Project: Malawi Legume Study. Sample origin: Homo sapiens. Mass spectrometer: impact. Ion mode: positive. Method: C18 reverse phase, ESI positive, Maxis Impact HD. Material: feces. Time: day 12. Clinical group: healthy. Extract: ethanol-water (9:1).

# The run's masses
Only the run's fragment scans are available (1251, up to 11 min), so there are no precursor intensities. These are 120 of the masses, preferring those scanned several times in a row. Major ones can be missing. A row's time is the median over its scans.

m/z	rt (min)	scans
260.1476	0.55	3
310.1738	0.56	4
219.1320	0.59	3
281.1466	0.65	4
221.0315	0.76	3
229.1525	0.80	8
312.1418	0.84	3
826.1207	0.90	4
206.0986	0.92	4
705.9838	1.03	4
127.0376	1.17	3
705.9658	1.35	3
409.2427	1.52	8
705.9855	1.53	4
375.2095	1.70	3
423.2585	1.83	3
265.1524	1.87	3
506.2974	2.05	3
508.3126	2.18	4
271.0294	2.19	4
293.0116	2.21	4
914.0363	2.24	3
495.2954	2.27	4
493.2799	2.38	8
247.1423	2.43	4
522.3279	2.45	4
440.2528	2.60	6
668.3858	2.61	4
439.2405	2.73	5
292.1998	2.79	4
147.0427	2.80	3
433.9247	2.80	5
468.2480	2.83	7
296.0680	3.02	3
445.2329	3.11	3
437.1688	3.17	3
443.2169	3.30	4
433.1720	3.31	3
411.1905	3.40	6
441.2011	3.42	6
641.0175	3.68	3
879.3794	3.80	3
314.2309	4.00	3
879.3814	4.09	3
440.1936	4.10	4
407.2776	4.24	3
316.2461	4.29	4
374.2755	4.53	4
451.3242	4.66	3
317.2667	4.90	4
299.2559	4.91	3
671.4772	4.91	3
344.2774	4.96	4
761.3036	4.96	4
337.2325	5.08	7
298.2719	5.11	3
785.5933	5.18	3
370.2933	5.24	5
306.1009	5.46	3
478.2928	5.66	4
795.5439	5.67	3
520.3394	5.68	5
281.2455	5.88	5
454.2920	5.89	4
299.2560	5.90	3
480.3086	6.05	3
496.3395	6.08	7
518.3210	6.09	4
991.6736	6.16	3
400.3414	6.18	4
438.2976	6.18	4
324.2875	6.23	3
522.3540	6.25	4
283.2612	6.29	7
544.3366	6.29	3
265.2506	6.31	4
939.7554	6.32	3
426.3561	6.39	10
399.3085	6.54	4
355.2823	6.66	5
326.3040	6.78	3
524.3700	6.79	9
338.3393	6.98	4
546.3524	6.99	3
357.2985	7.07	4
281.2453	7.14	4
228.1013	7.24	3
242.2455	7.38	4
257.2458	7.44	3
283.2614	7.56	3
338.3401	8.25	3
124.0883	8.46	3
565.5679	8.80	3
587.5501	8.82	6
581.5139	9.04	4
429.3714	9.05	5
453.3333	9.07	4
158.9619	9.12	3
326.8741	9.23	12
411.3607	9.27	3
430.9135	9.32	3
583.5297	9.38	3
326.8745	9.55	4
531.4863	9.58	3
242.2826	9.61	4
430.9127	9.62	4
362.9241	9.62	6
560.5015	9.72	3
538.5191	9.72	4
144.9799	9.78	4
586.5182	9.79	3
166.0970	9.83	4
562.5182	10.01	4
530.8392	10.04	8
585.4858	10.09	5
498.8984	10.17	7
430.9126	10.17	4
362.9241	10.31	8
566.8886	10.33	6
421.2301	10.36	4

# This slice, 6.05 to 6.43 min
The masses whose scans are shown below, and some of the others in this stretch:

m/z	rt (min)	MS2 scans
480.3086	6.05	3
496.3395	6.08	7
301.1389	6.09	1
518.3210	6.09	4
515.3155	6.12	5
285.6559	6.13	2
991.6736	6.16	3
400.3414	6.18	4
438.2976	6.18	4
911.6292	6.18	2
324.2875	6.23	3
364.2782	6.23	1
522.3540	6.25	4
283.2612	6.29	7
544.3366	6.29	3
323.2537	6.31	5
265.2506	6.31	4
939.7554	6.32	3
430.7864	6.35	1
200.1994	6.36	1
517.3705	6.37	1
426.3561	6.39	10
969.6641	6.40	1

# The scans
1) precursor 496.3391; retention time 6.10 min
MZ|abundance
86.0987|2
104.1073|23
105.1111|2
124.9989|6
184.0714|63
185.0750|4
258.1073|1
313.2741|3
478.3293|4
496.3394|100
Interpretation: lysophosphatidylcholine; LPC 16:0; C24H50NO7P; [M+H]+.
Fragment ions: 496.3394 C24H51NO7P+ (precursor) | 478.3293 C24H49NO6P+ (H2O lost) | 313.2741 C19H37O3+ | 184.0714 C5H15NO4P+ | 124.9989 C2H6O4P+ | 104.1073 C5H14NO+

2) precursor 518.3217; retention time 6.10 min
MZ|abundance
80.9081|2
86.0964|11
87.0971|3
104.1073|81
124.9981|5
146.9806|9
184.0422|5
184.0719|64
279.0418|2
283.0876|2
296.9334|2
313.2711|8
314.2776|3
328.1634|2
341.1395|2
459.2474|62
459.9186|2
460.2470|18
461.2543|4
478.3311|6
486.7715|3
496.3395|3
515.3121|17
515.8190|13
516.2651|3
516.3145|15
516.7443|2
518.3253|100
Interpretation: Elutes with scan 1, and together they fit one molecule, C24H50NO7P, as [M+H]+ there and [M+Na]+ here. From this scan alone: Neutral losses: C3H9N to 459.2474. By mass alone: 104.1073 C5H14NO+, 86.0964 C5H12N+. Commonly read as 104.1073 (choline), though other structures fit. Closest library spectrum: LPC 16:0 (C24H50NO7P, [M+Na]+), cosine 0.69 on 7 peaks; too weak to name it.

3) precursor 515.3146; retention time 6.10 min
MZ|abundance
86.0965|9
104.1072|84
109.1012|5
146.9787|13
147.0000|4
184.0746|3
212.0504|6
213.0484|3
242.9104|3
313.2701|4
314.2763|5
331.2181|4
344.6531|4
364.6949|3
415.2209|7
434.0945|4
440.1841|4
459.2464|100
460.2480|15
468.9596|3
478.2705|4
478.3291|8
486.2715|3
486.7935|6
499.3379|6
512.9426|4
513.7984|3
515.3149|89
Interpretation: By mass alone: 104.1072 C5H14NO+, 86.0965 C5H12N+. Commonly read as 104.1072 (choline), though other structures fit.

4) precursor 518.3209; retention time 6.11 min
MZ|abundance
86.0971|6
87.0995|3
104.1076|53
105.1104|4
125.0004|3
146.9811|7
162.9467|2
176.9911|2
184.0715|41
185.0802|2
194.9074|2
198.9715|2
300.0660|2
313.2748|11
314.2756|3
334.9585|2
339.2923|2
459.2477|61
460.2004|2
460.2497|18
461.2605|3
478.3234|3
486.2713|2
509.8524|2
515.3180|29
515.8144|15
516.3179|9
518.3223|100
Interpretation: Comes out with scan 1, and together they fit one molecule, C24H50NO7P, as [M+H]+ there and [M+Na]+ here. A weak lead: LPC 16:0, C24H50NO7P, [M+Na]+. (p = 0.66).
Fragment ions: 518.3223 C24H50NNaO7P+ (precursor) | 461.2605 C21H43NaO7P+ (C3H7N lost) | 459.2477 C21H41NaO7P+ (C3H9N lost) | 313.2748 C19H37O3+ | 146.9811 C2H5NaO4P+ | 104.1076 C5H14NO+ | 86.0971 C5H12N+

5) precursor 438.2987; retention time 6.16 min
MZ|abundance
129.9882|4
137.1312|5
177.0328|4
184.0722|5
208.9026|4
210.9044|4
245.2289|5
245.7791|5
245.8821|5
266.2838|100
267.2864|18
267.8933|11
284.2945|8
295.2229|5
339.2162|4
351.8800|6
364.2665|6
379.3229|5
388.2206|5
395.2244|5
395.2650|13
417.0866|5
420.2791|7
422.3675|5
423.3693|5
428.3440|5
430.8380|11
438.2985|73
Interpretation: Likely formula C21H44NO6P ([M+H]+, ion C21H45NO6P+). (p = 0.79).
Fragment ions: 438.2985 C21H45NO6P+ (precursor) | 284.2945 C18H38NO+ | 266.2838 C18H36N+ | 184.0722 C5H15NO4P+ | 137.1312 C10H17+

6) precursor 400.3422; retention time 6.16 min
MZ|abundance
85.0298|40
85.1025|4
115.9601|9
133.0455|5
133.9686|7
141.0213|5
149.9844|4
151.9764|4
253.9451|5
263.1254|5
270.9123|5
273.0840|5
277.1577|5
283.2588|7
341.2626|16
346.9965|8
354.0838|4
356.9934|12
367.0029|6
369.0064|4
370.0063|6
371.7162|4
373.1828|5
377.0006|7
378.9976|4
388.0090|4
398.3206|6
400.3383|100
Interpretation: Best ion formula, uncertain: C23H46NO4+.

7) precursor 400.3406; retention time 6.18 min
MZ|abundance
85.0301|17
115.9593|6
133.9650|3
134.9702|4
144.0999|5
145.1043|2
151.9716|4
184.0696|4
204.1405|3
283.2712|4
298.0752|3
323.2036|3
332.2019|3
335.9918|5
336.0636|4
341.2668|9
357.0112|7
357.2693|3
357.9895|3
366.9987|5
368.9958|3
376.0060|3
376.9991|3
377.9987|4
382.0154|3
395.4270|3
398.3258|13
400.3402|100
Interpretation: Best ion formula, uncertain: C23H46NO4+.

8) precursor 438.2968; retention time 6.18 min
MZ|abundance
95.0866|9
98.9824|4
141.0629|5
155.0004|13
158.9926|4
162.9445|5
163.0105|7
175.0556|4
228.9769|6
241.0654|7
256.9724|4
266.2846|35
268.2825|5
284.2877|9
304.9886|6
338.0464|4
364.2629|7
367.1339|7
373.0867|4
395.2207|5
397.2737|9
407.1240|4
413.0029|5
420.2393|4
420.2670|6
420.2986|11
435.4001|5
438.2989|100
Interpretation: A weak lead: LPE O-16:1, C21H44NO6P, [M+H]+.

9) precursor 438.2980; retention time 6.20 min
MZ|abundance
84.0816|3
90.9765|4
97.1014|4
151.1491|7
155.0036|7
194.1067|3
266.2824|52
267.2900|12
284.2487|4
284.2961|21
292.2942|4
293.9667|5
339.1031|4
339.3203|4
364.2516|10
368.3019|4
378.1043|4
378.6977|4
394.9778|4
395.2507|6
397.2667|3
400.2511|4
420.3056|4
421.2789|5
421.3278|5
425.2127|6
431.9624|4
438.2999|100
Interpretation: A weak lead: LPE O-16:1, C21H44NO6P, [M+H]+. (p = 0.66).
Fragment ions: 438.2999 C21H45NO6P+ (precursor) | 284.2961 C18H38NO+ | 266.2824 C18H36N+ | 97.1014 C7H13+ | 84.0816 C5H10N+

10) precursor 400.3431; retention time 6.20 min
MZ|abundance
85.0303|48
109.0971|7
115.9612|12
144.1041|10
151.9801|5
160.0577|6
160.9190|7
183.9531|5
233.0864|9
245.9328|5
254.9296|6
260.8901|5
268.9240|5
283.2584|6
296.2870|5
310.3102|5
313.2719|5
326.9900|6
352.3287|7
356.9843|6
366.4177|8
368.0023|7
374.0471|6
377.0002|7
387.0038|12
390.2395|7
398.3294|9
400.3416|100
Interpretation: Best ion formula, uncertain: C23H46NO4+.

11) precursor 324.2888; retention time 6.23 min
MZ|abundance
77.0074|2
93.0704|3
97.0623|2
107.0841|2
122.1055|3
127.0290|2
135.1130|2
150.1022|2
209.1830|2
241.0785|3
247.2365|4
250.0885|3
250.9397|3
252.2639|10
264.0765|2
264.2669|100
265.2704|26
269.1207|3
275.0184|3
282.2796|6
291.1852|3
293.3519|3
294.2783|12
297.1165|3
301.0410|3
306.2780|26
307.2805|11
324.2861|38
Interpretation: Ion formula C20H38NO2+; adduct and structure open. A better scan would help confirm this. (p = 0.96).
Fragment ions: 324.2861 C20H38NO2+ (precursor) | 306.2780 C20H36NO+ (H2O lost) | 294.2783 C19H36NO+ (CH2O lost) | 282.2796 C18H36NO+ (C2H2O lost) | 264.2669 C18H34N+ (C2H4O2 lost)

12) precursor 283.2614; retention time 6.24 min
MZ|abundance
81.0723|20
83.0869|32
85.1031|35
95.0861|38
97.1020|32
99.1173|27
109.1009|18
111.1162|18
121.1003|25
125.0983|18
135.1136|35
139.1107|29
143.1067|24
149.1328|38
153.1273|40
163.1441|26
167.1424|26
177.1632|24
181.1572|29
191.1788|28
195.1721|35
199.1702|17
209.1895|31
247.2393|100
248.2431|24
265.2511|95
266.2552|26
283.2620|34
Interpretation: Ion formula C18H35O2+; adduct and structure open. (p = 1.00).
Fragment ions: 283.2620 C18H35O2+ (precursor) | 265.2511 C18H33O+ (H2O lost) | 209.1895 C14H25O+ (C4H10O lost) | 199.1702 C12H23O2+ (C6H12 lost) | 181.1572 C12H21O+ | 167.1424 C11H19O+ | 153.1273 C10H17O+ | 149.1328 C11H17+ | 143.1067 C8H15O2+ | 139.1107 C9H15O+ | 121.1003 C9H13+ | 111.1162 C8H15+ | 109.1009 C8H13+ | 99.1173 C7H15+ | 97.1020 C7H13+ | 95.0861 C7H11+

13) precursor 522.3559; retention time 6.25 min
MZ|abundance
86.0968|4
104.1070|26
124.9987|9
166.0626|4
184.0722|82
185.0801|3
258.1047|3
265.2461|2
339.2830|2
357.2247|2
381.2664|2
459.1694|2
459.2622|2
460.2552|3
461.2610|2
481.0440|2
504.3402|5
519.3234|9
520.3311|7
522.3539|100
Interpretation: Fragments are those of a lysophosphatidylcholine. Mass fits LPC 18:1, C26H52NO7P, as [M+H]+.
Fragment ions: 522.3539 C26H53NO7P+ (precursor) | 504.3402 C26H51NO6P+ (H2O lost) | 184.0722 C5H15NO4P+ | 166.0626 C5H13NO3P+ | 124.9987 C2H6O4P+ | 104.1070 C5H14NO+ | 86.0968 C5H12N+

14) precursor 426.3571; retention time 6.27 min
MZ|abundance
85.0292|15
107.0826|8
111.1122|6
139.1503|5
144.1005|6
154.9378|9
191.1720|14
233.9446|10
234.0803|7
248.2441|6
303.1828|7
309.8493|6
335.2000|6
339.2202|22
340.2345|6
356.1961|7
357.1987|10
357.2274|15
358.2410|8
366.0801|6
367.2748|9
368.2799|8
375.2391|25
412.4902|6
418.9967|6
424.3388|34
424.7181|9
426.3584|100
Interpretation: Best ion formula, uncertain: C25H48NO4+.

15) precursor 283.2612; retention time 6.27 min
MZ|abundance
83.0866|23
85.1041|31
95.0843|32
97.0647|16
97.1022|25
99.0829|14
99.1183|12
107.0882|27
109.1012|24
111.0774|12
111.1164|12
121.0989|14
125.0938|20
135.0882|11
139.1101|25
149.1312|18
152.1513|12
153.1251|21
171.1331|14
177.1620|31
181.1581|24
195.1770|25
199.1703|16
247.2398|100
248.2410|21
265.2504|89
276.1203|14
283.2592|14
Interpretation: Best ion formula, uncertain: C18H35O2+. (p = 0.84).
Fragment ions: 283.2592 C18H35O2+ (precursor) | 265.2504 C18H33O+ (H2O lost) | 247.2398 C18H31+ (2 H2O lost) | 199.1703 C12H23O2+ (C6H12 lost) | 181.1581 C12H21O+ | 149.1312 C11H17+ | 139.1101 C9H15O+ | 111.1164 C8H15+ | 109.1012 C8H13+ | 97.1022 C7H13+ | 97.0647 C6H9O+ | 95.0843 C7H11+

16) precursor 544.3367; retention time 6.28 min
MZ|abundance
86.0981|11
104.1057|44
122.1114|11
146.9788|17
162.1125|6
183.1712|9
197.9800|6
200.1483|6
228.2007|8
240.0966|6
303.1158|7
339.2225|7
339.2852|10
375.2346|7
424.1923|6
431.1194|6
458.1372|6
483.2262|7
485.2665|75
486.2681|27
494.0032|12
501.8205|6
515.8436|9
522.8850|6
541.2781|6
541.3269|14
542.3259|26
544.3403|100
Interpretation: Appears at about the same time as scan 13, and the two masses fit one molecule, C26H52NO7P, as [M+H]+ there and [M+Na]+ here. That would make the ion C26H52NNaO7P+.
Fragment ions: 544.3403 C26H52NNaO7P+ (precursor) | 485.2665 C23H43NaO7P+ (C3H9N lost) | 339.2852 C19H40NaO3+ | 197.9800 C3H5NO7P+ | 162.1125 C7H16NO3+ | 104.1057 C5H14NO+

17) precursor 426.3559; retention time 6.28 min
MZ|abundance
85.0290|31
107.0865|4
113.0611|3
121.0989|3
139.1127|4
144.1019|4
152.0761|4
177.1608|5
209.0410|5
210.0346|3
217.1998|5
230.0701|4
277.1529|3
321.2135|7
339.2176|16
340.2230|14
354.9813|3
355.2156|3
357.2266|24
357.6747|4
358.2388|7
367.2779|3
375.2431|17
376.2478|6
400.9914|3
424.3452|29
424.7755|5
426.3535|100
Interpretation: Ion formula C25H48NO4+; adduct and structure open. A better scan would help confirm this.

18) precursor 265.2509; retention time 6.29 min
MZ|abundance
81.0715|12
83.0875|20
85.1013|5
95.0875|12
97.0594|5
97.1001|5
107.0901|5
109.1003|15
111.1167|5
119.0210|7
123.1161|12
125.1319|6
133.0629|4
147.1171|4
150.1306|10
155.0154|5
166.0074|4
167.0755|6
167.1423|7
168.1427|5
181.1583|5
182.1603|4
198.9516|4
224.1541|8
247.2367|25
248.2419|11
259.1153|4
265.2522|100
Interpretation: Ion formula C18H33O+; adduct and structure open. A better scan would help confirm this.

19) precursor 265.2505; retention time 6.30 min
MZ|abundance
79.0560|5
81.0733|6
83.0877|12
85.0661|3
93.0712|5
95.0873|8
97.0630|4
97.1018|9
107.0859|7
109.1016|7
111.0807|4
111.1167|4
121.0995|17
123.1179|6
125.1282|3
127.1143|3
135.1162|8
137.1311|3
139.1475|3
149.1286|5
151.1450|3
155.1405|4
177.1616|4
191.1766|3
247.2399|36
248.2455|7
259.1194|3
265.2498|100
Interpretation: Ion formula C18H33O+; adduct and structure open. A better scan would help confirm this.

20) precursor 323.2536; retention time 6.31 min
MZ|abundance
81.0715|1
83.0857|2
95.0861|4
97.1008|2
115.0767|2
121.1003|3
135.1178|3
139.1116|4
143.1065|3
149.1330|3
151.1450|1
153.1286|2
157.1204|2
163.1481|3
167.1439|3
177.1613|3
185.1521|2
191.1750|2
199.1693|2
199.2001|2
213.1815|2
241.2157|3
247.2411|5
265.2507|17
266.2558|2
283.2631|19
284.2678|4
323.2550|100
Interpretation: Best ion formula, uncertain: C18H36NaO3+. (p = 0.85).
Fragment ions: 323.2550 C18H36NaO3+ (precursor) | 283.2631 C18H35O2+ (HNaO lost) | 247.2411 C18H31+ | 241.2157 C15H29O2+ (C3H7NaO lost) | 199.1693 C12H23O2+ | 185.1521 C11H21O2+ | 167.1439 C11H19O+ | 163.1481 C12H19+ | 149.1330 C11H17+ | 143.1065 C8H15O2+ | 139.1116 C9H15O+ | 121.1003 C9H13+ | 97.1008 C7H13+ | 95.0861 C7H11+ | 83.0857 C6H11+

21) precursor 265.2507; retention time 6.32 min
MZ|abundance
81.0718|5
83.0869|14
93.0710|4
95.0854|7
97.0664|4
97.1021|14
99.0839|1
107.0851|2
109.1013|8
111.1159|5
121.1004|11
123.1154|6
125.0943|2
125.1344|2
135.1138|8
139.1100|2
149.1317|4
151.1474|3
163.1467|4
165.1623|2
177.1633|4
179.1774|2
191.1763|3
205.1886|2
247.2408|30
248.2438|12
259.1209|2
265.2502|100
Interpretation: Ion formula C18H33O+; adduct and structure open. (p = 1.00).
Fragment ions: 265.2502 C18H33O+ (precursor) | 247.2408 C18H31+ (H2O lost) | 177.1633 C13H21+ (C5H12O lost) | 165.1623 C12H21+ | 163.1467 C12H19+ | 151.1474 C11H19+ | 149.1317 C11H17+ | 123.1154 C9H15+ | 121.1004 C9H13+ | 111.1159 C8H15+ | 109.1013 C8H13+ | 107.0851 C8H11+ | 97.1021 C7H13+ | 95.0854 C7H11+

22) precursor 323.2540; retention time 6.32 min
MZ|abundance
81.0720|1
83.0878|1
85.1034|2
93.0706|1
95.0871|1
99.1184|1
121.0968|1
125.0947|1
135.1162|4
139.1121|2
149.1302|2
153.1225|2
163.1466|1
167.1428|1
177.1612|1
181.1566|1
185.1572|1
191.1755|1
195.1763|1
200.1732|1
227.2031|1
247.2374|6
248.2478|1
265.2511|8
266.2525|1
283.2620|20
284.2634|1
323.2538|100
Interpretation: Best ion formula, uncertain: C18H36NaO3+. (p = 0.85).
Fragment ions: 323.2538 C18H36NaO3+ (precursor) | 283.2620 C18H35O2+ (HNaO lost) | 181.1566 C10H22NaO+ | 167.1428 C11H19O+ | 139.1121 C9H15O+ | 135.1162 C10H15+ | 125.0947 C8H13O+

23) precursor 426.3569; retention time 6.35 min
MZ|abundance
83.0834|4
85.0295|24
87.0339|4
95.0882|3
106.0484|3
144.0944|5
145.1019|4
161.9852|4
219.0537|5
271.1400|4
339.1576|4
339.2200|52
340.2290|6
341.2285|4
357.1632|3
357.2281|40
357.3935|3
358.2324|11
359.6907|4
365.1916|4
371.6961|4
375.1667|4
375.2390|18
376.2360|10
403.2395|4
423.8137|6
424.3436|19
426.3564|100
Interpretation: Best ion formula, uncertain: C25H48NO4+. A better scan would help confirm this.

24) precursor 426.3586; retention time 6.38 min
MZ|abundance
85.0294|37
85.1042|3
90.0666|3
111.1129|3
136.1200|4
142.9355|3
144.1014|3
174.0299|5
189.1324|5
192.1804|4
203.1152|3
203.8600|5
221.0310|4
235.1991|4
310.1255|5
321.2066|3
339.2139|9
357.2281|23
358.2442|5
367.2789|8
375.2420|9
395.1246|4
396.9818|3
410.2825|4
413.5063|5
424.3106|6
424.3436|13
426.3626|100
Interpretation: By mass alone: 85.0294 C4H5O2+.

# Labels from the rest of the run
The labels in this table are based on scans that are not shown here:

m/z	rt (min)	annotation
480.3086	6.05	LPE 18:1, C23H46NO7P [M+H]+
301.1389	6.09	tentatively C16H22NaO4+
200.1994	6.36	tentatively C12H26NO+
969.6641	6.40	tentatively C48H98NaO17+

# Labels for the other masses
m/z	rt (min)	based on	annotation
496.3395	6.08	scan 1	LPC 16:0, C24H50NO7P [M+H]+
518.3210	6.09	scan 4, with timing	probably [M+Na]+ of the molecule that gives 496.3395 (LPC 16:0)
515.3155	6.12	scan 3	no label
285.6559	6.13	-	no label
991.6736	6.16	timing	probably [2M+H]+ of the molecule that gives 496.3395 (LPC 16:0)
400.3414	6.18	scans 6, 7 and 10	tentatively C23H46NO4+
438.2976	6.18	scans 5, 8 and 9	tentatively LPE O-16:1, C21H44NO6P [M+H]+
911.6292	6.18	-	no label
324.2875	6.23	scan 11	probably C20H38NO2+
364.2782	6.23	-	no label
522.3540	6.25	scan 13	LPC 18:1, C26H52NO7P [M+H]+
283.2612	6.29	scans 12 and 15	C18H35O2+
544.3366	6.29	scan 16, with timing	probably [M+Na]+ of the molecule that gives 522.3540 (LPC 18:1)
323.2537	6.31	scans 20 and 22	tentatively C18H36NaO3+
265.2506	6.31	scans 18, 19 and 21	probably C18H33O+
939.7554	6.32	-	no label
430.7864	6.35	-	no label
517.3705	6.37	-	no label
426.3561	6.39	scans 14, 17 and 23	tentatively C25H48NO4+

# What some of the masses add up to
- At 6.08 min, 3 masses probably come from one molecule, LPC 16:0 (C24H50NO7P): 496.3395 [M+H]+, 518.3210 [M+Na]+ and 991.6736 [2M+H]+.
- At 6.25 min, 2 masses probably come from one molecule, LPC 18:1 (C26H52NO7P): 522.3540 [M+H]+ and 544.3366 [M+Na]+.